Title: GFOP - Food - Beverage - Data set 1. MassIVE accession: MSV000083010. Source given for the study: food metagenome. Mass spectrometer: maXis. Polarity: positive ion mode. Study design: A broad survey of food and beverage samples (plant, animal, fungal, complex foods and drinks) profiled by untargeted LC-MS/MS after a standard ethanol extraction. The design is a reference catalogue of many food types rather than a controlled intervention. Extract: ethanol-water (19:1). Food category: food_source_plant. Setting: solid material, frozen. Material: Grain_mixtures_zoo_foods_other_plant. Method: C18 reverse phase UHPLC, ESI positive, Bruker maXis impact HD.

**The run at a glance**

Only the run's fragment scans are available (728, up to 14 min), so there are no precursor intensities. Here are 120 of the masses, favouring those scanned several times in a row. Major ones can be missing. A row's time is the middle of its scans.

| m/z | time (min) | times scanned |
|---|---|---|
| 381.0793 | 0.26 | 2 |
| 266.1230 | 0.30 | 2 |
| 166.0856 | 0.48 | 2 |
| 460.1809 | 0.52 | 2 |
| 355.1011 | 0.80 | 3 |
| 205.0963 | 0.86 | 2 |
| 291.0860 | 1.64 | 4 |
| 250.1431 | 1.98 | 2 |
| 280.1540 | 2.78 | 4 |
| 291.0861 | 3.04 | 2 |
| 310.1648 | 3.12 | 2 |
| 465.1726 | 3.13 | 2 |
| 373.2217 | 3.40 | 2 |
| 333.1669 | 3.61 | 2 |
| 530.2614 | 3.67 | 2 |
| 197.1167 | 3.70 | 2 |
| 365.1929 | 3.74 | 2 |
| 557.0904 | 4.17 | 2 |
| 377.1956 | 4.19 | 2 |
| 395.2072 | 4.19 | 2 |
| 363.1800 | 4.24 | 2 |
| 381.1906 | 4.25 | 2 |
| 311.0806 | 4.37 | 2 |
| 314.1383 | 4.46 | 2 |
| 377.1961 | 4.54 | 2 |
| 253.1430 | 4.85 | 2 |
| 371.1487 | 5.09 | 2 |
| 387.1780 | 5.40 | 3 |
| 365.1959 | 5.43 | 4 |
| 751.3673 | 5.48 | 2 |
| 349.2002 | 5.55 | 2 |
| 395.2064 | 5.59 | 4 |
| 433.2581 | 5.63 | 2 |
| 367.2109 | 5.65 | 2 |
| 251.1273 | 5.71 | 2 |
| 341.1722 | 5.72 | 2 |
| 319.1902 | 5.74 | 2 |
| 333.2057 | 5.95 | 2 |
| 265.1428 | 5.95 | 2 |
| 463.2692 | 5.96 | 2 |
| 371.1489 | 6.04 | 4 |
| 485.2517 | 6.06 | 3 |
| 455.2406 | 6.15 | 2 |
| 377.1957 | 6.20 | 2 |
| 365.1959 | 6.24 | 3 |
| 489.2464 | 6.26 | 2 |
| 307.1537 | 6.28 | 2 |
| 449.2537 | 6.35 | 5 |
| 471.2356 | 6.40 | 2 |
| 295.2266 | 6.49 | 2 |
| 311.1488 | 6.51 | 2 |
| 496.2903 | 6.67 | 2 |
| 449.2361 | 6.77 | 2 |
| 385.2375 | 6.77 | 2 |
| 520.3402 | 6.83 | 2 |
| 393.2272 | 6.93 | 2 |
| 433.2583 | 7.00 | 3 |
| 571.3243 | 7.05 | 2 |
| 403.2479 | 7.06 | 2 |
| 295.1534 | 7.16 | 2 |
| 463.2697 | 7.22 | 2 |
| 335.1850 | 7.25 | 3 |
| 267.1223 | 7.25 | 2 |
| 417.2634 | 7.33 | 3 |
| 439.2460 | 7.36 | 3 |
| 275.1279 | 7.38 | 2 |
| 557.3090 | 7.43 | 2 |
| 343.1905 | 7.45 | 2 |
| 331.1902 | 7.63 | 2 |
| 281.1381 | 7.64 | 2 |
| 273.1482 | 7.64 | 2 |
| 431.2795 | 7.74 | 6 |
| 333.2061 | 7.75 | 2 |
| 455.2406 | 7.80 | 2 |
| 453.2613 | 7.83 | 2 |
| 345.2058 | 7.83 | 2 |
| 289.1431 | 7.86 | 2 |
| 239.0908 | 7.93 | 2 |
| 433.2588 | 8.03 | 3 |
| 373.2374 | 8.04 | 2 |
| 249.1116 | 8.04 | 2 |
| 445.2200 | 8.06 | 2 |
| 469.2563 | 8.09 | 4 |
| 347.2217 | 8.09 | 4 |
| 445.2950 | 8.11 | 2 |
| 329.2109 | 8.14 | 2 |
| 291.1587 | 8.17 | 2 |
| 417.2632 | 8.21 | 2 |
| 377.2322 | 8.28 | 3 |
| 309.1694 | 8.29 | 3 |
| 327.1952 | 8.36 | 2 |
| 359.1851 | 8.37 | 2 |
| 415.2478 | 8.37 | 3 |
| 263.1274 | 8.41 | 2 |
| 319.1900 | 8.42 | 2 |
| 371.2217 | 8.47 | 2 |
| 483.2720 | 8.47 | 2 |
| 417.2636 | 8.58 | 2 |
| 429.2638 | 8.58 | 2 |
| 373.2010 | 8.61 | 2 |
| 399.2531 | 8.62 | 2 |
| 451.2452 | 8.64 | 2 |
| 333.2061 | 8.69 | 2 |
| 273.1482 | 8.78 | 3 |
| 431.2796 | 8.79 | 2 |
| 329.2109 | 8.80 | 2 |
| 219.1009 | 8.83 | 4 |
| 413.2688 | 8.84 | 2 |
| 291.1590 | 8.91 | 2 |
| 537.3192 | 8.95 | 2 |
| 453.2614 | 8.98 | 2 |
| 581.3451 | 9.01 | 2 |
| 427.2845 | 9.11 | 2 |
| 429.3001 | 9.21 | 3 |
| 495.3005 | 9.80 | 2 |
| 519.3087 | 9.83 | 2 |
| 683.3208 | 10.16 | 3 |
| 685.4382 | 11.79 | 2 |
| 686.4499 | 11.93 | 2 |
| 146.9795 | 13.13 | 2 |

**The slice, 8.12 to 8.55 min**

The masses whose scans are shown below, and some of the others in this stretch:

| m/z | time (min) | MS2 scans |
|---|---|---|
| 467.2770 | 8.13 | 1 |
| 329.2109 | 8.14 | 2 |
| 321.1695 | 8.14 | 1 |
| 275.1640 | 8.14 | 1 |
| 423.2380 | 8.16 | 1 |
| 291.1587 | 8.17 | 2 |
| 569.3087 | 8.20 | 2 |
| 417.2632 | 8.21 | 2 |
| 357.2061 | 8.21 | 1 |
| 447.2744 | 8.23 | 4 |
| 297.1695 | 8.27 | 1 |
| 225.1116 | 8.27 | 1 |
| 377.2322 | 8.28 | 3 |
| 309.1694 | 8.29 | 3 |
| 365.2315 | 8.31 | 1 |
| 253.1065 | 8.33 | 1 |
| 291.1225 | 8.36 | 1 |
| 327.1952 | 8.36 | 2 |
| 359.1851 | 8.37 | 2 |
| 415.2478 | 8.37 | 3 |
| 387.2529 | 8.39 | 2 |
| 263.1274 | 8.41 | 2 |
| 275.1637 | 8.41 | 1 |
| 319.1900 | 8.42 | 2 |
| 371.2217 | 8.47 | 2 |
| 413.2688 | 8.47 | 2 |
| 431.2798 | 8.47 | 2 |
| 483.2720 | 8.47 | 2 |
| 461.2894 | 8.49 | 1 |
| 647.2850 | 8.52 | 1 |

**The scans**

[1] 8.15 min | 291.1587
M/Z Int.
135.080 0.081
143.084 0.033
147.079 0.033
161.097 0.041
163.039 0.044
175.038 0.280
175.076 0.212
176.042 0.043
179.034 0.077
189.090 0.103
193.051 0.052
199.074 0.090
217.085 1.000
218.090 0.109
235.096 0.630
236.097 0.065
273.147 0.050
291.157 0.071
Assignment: Ion formula C17H23O4+; adduct and structure open.
Peak formulas, by exact mass:
  291.157 C17H23O4+ (precursor)
  273.147 C17H21O3+ (loss of H2O)
  235.096 C13H15O4+ (loss of C4H8)
  217.085 C13H13O3+ (loss of C4H10O)
  189.090 C12H13O2+
  179.034 C9H7O4+
  175.076 C11H11O2+
  175.038 C10H7O3+
  163.039 C9H7O3+
  161.097 C11H13O+
  135.080 C9H11O+

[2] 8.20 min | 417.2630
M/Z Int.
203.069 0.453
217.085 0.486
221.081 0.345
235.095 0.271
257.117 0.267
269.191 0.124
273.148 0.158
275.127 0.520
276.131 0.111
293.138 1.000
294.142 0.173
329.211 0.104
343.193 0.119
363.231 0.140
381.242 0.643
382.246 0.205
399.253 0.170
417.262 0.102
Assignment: Ion formula C25H37O5+; adduct and structure open.
Peak formulas, by exact mass:
  417.262 C25H37O5+ (precursor)
  399.253 C25H35O4+ (loss of H2O)
  381.242 C25H33O3+ (loss of 2 H2O)
  363.231 C25H31O2+ (loss of 3 H2O)
  329.211 C21H29O3+ (loss of C4H8O2)
  293.138 C16H21O5+
  275.127 C16H19O4+
  273.148 C17H21O3+
  269.191 C19H25O+
  257.117 C16H17O3+
  235.095 C13H15O4+
  221.081 C12H13O4+
  217.085 C13H13O3+
  203.069 C12H11O3+

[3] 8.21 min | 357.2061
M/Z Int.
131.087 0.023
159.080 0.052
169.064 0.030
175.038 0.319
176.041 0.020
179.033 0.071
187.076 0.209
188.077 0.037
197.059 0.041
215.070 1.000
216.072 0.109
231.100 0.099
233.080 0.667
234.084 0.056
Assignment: C22H29O4+; most likely C22H28O4 as [M+H]+. No structure assigned.
Candidates for C22H28O4 [M+H]+, with the chance of each:
  C#CCCCc1cc(O)c(CC=C(C)CCC=C(C)C)c(O)c1C(=O)O: 0.18
  not listed: 0.82
Peak formulas, by exact mass:
  233.080 C13H13O4+
  231.100 C14H15O3+
  215.070 C13H11O3+
  197.059 C13H9O2+
  187.076 C12H11O2+
  179.033 C9H7O4+
  175.038 C10H7O3+
  159.080 C11H11O+

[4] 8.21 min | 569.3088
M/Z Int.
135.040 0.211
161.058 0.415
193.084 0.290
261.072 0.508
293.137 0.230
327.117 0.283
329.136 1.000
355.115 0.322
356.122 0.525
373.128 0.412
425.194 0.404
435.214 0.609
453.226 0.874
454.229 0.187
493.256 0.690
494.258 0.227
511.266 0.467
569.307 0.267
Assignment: Candidate ion formulas, none certain: C31H46NaO8+ 0.14.

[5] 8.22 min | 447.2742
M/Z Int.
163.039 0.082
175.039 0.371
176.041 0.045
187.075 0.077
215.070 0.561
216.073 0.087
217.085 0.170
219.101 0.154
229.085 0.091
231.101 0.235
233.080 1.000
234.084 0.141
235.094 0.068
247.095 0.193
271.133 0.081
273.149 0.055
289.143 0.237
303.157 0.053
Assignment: Ion formula C26H39O6+; adduct and structure open.
Peak formulas, by exact mass:
  303.157 C18H23O4+
  289.143 C17H21O4+
  273.149 C17H21O3+
  271.133 C17H19O3+
  247.095 C14H15O4+
  235.094 C13H15O4+
  233.080 C13H13O4+
  231.101 C14H15O3+
  229.085 C14H13O3+
  219.101 C13H15O3+
  217.085 C13H13O3+
  215.070 C13H11O3+
  187.075 C12H11O2+
  175.039 C10H7O3+
  163.039 C9H7O3+

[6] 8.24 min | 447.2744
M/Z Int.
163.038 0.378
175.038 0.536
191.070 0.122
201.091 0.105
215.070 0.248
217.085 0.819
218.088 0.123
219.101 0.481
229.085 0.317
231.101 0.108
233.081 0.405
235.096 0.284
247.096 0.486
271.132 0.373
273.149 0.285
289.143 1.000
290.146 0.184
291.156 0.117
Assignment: C26H39O6+; most likely C26H38O6 as [M+H]+. No structure assigned.
Peak formulas, by exact mass:
  291.156 C17H23O4+
  289.143 C17H21O4+
  273.149 C17H21O3+
  271.132 C17H19O3+
  247.096 C14H15O4+
  235.096 C13H15O4+
  233.081 C13H13O4+
  231.101 C14H15O3+
  229.085 C14H13O3+
  219.101 C13H15O3+
  217.085 C13H13O3+
  215.070 C13H11O3+
  201.091 C13H13O2+
  191.070 C11H11O3+
  175.038 C10H7O3+
  163.038 C9H7O3+

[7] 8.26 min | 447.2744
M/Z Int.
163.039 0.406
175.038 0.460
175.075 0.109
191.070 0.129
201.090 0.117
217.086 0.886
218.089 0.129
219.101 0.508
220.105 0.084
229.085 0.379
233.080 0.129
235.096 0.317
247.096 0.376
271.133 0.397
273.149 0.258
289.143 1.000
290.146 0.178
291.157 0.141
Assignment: C26H39O6+; most likely C26H38O6 as [M+H]+. No structure assigned.
Peak formulas, by exact mass:
  291.157 C17H23O4+
  289.143 C17H21O4+
  273.149 C17H21O3+
  271.133 C17H19O3+
  247.096 C14H15O4+
  235.096 C13H15O4+
  233.080 C13H13O4+
  229.085 C14H13O3+
  219.101 C13H15O3+
  217.086 C13H13O3+
  201.090 C13H13O2+
  191.070 C11H11O3+
  175.075 C11H11O2+
  175.038 C10H7O3+
  163.039 C9H7O3+

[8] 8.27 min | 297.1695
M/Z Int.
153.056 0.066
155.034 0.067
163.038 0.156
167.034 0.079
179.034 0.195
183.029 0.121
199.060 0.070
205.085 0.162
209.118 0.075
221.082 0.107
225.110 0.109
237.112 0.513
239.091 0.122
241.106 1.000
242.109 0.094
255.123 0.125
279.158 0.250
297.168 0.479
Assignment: Best ion formula, uncertain: C16H25O5+.
Peak formulas, by exact mass:
  297.168 C16H25O5+ (precursor)
  279.158 C16H23O4+ (loss of H2O)
  255.123 C13H19O5+ (loss of C3H6)
  241.106 C12H17O5+ (loss of C4H8)
  239.091 C12H15O5+ (loss of C4H10)
  237.112 C13H17O4+ (loss of C3H8O)
  225.110 C12H17O4+ (loss of C4H8O)
  209.118 C12H17O3+ (loss of C4H8O2)
  199.060 C9H11O5+ (loss of C7H14)
  183.029 C8H7O5+
  167.034 C8H7O4+
  163.038 C9H7O3+
  155.034 C7H7O4+

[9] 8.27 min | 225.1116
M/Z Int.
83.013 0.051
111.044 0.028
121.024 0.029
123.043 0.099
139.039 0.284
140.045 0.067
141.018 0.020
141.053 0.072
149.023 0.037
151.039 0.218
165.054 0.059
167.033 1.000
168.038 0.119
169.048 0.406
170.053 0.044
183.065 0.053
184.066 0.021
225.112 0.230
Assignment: C12H17O4+; most likely C12H16O4 as [M+H]+. No structure assigned.
Peak formulas, by exact mass:
  225.112 C12H17O4+ (precursor)
  183.065 C9H11O4+ (loss of C3H6)
  169.048 C8H9O4+ (loss of C4H8)
  167.033 C8H7O4+ (loss of C4H10)
  165.054 C9H9O3+ (loss of C3H8O)
  151.039 C8H7O3+ (loss of C4H10O)
  141.053 C7H9O3+ (loss of C5H8O)
  139.039 C7H7O3+ (loss of C5H10O)
  123.043 C7H7O2+
  83.013 C4H3O2+

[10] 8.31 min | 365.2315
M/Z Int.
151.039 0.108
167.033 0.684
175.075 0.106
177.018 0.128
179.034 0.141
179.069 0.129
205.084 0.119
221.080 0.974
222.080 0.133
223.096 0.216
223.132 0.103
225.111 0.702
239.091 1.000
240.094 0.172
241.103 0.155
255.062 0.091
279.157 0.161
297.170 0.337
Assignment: C21H33O5+; most likely C21H32O5 as [M+H]+. No structure assigned.
Candidates for C21H32O5 [M+H]+, with the chance of each:
  CCC(C)C(=O)C1C(=O)C(CCC(C)C)C(=O)C(O)(CC=C(C)C)C1=O: 0.16
  CC(C)=CCC1(O)C(=O)C(C(=O)CC(C)C)=C(O)C(CCC(C)C)=C1O (in silico): 0.03
  not listed: 0.81
Peak formulas, by exact mass:
  297.170 C16H25O5+ (loss of C5H8)
  279.157 C16H23O4+ (loss of C5H10O)
  239.091 C12H15O5+
  225.111 C12H17O4+
  223.132 C13H19O3+
  223.096 C12H15O4+
  221.080 C12H13O4+
  205.084 C12H13O3+
  179.069 C10H11O3+
  179.034 C9H7O4+
  177.018 C9H5O4+
  175.075 C11H11O2+
  167.033 C8H7O4+
  151.039 C8H7O3+

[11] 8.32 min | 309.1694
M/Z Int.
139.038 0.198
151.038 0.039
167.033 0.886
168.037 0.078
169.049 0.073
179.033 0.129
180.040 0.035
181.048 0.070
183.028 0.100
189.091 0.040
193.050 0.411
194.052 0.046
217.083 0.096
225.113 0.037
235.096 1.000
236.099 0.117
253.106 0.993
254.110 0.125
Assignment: C17H25O5+; most likely C17H24O5 as [M+H]+. No structure assigned.
Peak formulas, by exact mass:
  253.106 C13H17O5+ (loss of C4H8)
  235.096 C13H15O4+ (loss of C4H10O)
  193.050 C10H9O4+
  189.091 C12H13O2+
  183.028 C8H7O5+
  181.048 C9H9O4+
  179.033 C9H7O4+
  169.049 C8H9O4+
  167.033 C8H7O4+
  139.038 C7H7O3+

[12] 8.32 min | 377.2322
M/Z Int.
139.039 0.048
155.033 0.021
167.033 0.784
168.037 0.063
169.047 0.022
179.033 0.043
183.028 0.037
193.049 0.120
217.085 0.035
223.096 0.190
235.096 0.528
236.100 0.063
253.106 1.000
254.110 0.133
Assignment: C22H33O5+; most likely C22H32O5 as [M+H]+. No structure assigned.
Candidates for C22H32O5 [M+H]+, with the chance of each:
  CC(C)=CCC1=C(O)C(O)(CC=C(C)C)C(=O)C(C(=O)CCC(C)C)=C1O: 0.18
  CCCCCC(=O)C1=C(O)C(CC=C(C)C)=C(O)C(O)(CC=C(C)C)C1=O: 0.05
  CCC(C)CC(=O)C1=C(O)C(CC=C(C)C)=C(O)C(O)(CC=C(C)C)C1=O: 0.04
  not listed: 0.73
Peak formulas, by exact mass:
  253.106 C13H17O5+
  235.096 C13H15O4+
  223.096 C12H15O4+
  193.049 C10H9O4+
  179.033 C9H7O4+
  167.033 C8H7O4+
  139.039 C7H7O3+

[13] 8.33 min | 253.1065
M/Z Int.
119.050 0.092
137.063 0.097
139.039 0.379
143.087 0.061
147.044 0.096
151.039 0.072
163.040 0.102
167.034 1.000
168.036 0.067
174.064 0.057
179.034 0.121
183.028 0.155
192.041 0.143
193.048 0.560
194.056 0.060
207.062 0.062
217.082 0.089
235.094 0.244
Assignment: Ion formula C13H17O5+; adduct and structure open.
Peak formulas, by exact mass:
  235.094 C13H15O4+ (loss of H2O)
  193.048 C10H9O4+ (loss of C3H8O)
  183.028 C8H7O5+ (loss of C5H10)
  179.034 C9H7O4+ (loss of C4H10O)
  167.034 C8H7O4+ (loss of C5H10O)
  151.039 C8H7O3+
  147.044 C9H7O2+
  139.039 C7H7O3+

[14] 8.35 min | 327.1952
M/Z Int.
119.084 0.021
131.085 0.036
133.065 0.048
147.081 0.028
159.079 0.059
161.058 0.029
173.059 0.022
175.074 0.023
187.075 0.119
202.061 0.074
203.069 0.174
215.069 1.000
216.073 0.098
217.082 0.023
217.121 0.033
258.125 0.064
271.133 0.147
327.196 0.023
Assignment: C21H27O3+; most likely C21H26O3 as [M+H]+. No structure assigned.
Peak formulas, by exact mass:
  327.196 C21H27O3+ (precursor)
  271.133 C17H19O3+ (loss of C4H8)
  215.069 C13H11O3+
  203.069 C12H11O3+
  187.075 C12H11O2+
  159.079 C11H11O+
  133.065 C9H9O+

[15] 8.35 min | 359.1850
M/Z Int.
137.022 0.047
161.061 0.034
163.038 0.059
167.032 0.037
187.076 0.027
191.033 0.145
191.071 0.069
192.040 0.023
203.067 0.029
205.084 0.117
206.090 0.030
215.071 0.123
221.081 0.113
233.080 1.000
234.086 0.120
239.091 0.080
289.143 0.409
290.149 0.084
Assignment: Ion formula C21H27O5+; adduct and structure open.
Peak formulas, by exact mass:
  289.143 C17H21O4+ (loss of C4H6O)
  239.091 C12H15O5+
  233.080 C13H13O4+
  221.081 C12H13O4+
  215.071 C13H11O3+
  205.084 C12H13O3+
  191.071 C11H11O3+
  191.033 C10H7O4+
  163.038 C9H7O3+
  137.022 C7H5O3+

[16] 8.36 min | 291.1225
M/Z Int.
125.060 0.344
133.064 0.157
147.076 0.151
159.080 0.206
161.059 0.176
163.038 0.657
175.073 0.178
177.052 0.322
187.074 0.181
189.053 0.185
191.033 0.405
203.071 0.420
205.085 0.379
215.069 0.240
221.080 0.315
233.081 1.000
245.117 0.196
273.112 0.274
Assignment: Ion formula C16H19O5+; adduct and structure open.
Peak formulas, by exact mass:
  273.112 C16H17O4+ (loss of H2O)
  245.117 C15H17O3+ (loss of CH2O2)
  233.081 C13H13O4+ (loss of C3H6O)
  221.080 C12H13O4+ (loss of C4H6O)
  215.069 C13H11O3+ (loss of C3H8O2)
  205.085 C12H13O3+ (loss of C4H6O2)
  203.071 C12H11O3+ (loss of C4H8O2)
  191.033 C10H7O4+
  189.053 C11H9O3+
  187.074 C12H11O2+
  177.052 C10H9O3+
  175.073 C11H11O2+
  163.038 C9H7O3+
  161.059 C10H9O2+
  159.080 C11H11O+
  133.064 C9H9O+
  125.060 C7H9O2+

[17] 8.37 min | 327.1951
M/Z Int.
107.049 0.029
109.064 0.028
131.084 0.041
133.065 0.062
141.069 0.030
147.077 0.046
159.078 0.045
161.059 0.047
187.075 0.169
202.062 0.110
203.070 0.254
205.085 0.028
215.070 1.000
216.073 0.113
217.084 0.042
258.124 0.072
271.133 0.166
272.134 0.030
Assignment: C21H27O3+; most likely C21H26O3 as [M+H]+. No structure assigned.
Peak formulas, by exact mass:
  271.133 C17H19O3+ (loss of C4H8)
  217.084 C13H13O3+
  215.070 C13H11O3+
  203.070 C12H11O3+
  187.075 C12H11O2+
  161.059 C10H9O2+
  159.078 C11H11O+
  133.065 C9H9O+
  131.084 C10H11+

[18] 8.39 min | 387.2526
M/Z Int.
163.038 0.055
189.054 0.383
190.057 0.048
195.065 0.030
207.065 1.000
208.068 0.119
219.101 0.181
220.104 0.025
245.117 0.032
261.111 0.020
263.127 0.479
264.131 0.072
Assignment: C24H35O4+; most likely C24H34O4 as [M+H]+. No structure assigned.
Peak formulas, by exact mass:
  263.127 C15H19O4+
  219.101 C13H15O3+
  207.065 C11H11O4+
  189.054 C11H9O3+
  163.038 C9H7O3+

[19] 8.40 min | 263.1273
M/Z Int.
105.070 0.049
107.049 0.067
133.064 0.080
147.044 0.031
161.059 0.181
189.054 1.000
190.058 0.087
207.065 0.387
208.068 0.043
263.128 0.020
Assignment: C15H19O4+; most likely C15H18O4 as [M+H]+. No structure assigned.
Peak formulas, by exact mass:
  263.128 C15H19O4+ (precursor)
  207.065 C11H11O4+ (loss of C4H8)
  189.054 C11H9O3+ (loss of C4H10O)
  161.059 C10H9O2+
  133.064 C9H9O+
  107.049 C7H7O+
  105.070 C8H9+

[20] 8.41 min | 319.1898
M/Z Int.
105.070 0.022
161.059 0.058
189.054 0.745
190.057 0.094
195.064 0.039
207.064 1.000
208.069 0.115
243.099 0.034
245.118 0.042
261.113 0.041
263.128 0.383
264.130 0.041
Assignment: C19H27O4+; most likely C19H26O4 as [M+H]+. No structure assigned.
Candidates for C19H26O4 [M+H]+, with the chance of each:
  COc1c(CC=C(C)C)c(O)c(CC=C(C)C)c(O)c1C(C)=O: 0.13
  COc1c(CC=C(C)C)c(O)c(C(C)=O)c(O)c1CC=C(C)C: 0.04
  not listed: 0.83
Peak formulas, by exact mass:
  263.128 C15H19O4+ (loss of C4H8)
  261.113 C15H17O4+ (loss of C4H10)
  245.118 C15H17O3+ (loss of C4H10O)
  207.064 C11H11O4+
  189.054 C11H9O3+
  161.059 C10H9O2+

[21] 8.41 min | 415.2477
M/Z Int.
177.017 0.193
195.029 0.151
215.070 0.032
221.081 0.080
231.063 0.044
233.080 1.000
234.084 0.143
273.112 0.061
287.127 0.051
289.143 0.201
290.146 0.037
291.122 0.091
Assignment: C25H35O5+; most likely C25H34O5 as [M+H]+. No structure assigned. A better scan would help confirm this.
Peak formulas, by exact mass:
  291.122 C16H19O5+
  289.143 C17H21O4+
  287.127 C17H19O4+
  273.112 C16H17O4+
  233.080 C13H13O4+
  231.063 C13H11O4+
  221.081 C12H13O4+
  195.029 C9H7O5+
  177.017 C9H5O4+

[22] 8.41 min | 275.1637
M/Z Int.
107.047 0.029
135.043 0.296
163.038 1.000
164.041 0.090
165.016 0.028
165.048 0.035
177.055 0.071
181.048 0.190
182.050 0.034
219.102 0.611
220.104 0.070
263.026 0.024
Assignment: C17H23O3+; most likely C17H22O3 as [M+H]+. No structure assigned.
Candidates for C17H22O3 [M+H]+, with the chance of each:
  Nervogenic acid, CC(C)=CCc1cc(C(=O)O)cc(CC=C(C)C)c1O: 0.24
  3,4-dihydroxy-2,5-bis(3-methylbut-2-enyl)benzaldehyde, CC(C)=CCc1cc(C=O)c(CC=C(C)C)c(O)c1O: 0.05
  2,4-dihydroxy-3,5-bis(3-methylbut-2-enyl)benzaldehyde, CC(C)=CCc1cc(C=O)c(O)c(CC=C(C)C)c1O (in silico): 0.04
  not listed: 0.67
Peak formulas, by exact mass:
  219.102 C13H15O3+ (loss of C4H8)
  177.055 C10H9O3+ (loss of C7H14)
  163.038 C9H7O3+
  135.043 C8H7O2+

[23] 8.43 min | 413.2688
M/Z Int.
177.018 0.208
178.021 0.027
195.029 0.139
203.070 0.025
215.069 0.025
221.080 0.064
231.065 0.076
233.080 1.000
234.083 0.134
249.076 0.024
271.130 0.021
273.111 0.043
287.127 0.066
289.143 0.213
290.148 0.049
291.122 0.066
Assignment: Best ion formula, uncertain: C26H37O4+.
Candidates for C26H36O4 [M+H]+, with the chance of each:
  CC(C)=CCC1=C2OC(C)(C)C=CC2(CC=C(C)C)C(=O)C(C(=O)CC(C)C)=C1O: 0.14
  CCC(C)C(=O)C1=C(O)C(CC=C(C)C)=C2OC(C)(C)C=CC2(CC=C(C)C)C1=O (in silico): 0.04
  not listed: 0.82
Peak formulas, by exact mass:
  289.143 C17H21O4+
  287.127 C17H19O4+
  273.111 C16H17O4+
  233.080 C13H13O4+
  231.065 C13H11O4+
  221.080 C12H13O4+
  177.018 C9H5O4+

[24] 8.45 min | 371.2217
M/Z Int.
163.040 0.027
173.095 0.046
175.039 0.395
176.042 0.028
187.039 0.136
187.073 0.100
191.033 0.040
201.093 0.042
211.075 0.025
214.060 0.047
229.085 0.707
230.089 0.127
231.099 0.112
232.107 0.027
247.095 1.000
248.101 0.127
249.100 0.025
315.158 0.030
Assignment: Ion formula C23H31O4+; adduct and structure open.
Peak formulas, by exact mass:
  247.095 C14H15O4+
  231.099 C14H15O3+
  229.085 C14H13O3+
  191.033 C10H7O4+
  187.073 C12H11O2+
  187.039 C11H7O3+
  175.039 C10H7O3+
  173.095 C12H13O+

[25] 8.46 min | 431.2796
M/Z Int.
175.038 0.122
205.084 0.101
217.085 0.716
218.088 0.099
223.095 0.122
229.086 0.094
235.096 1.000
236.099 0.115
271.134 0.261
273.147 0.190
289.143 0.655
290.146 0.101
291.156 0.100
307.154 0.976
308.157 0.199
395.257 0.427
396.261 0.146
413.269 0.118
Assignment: C26H39O5+; most likely C26H38O5 as [M+H]+. No structure assigned.
Peak formulas, by exact mass:
  413.269 C26H37O4+ (loss of H2O)
  395.257 C26H35O3+ (loss of 2 H2O)
  307.154 C17H23O5+
  291.156 C17H23O4+
  289.143 C17H21O4+
  273.147 C17H21O3+
  271.134 C17H19O3+
  235.096 C13H15O4+
  229.086 C14H13O3+
  223.095 C12H15O4+
  217.085 C13H13O3+
  205.084 C12H13O3+
  175.038 C10H7O3+

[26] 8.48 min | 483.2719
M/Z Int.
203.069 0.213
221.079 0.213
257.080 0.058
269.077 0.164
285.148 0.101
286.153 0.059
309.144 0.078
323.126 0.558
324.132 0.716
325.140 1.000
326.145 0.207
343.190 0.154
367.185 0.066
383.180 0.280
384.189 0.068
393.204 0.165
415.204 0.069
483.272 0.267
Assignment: Candidate ion formulas, none certain: C27H40NaO6+ 0.15.

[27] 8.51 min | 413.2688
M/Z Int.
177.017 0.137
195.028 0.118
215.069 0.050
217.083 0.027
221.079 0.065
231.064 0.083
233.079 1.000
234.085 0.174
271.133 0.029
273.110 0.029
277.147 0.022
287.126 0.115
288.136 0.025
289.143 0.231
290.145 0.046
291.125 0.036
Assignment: Appears at about the same time as scan 25, and the two masses fit one molecule, C26H38O5, as [M+H]+ there and [M+H-H2O]+ here. That would make the ion C26H37O4+.
Candidates for C26H36O4 [M+H]+, with the chance of each:
  CC(C)=CCC1=C2OC(C)(C)C=CC2(CC=C(C)C)C(=O)C(C(=O)CC(C)C)=C1O: 0.14
  CCC(C)C(=O)C1=C(O)C(CC=C(C)C)=C2OC(C)(C)C=CC2(CC=C(C)C)C1=O (in silico): 0.04
  not listed: 0.82
Peak formulas, by exact mass:
  289.143 C17H21O4+
  287.126 C17H19O4+
  233.079 C13H13O4+
  231.064 C13H11O4+
  221.079 C12H13O4+
  215.069 C13H11O3+
  177.017 C9H5O4+

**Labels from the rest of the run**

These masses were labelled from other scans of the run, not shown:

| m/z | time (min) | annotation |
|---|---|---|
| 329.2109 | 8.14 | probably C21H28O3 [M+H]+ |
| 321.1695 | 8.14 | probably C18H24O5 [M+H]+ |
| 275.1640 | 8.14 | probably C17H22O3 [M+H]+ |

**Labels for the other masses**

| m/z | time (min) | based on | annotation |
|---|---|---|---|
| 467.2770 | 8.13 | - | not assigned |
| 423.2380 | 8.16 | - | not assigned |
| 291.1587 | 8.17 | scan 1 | C17H23O4+ |
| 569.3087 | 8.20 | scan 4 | not assigned |
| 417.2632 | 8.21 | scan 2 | C25H37O5+ |
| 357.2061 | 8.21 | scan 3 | probably C22H28O4 [M+H]+ |
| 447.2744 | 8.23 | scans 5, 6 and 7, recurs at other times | probably C26H38O6 [M+H]+ (perhaps background, or a peak's tail) |
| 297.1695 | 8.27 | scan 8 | tentatively C16H25O5+ |
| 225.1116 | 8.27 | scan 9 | probably C12H16O4 [M+H]+ |
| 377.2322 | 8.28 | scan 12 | probably C22H32O5 [M+H]+ |
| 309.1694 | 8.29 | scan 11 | probably C17H24O5 [M+H]+ |
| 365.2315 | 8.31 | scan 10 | probably C21H32O5 [M+H]+ |
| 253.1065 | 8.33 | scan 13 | C13H17O5+ |
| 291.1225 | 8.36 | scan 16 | C16H19O5+ |
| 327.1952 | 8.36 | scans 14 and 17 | probably C21H26O3 [M+H]+ |
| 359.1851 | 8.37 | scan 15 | C21H27O5+ |
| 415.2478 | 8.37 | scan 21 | probably C25H34O5 [M+H]+ |
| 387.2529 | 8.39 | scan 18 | probably C24H34O4 [M+H]+ |
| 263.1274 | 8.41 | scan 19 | probably C15H18O4 [M+H]+ |
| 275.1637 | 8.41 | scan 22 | probably C17H22O3 [M+H]+ |
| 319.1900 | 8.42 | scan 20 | probably C19H26O4 [M+H]+ |
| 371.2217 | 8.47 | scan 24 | C23H31O4+ |
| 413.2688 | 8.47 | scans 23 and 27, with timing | probably [M+H-H2O]+ of the molecule that gives 431.2798 (C26H38O5) |
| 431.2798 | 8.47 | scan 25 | probably C26H38O5 [M+H]+ |
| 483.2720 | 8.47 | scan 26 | not assigned |
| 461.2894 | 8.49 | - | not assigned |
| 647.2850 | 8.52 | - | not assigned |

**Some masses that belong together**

- At 8.47 min, 2 masses probably come from one molecule, C26H38O5: 431.2798 [M+H]+ and 413.2688 [M+H-H2O]+.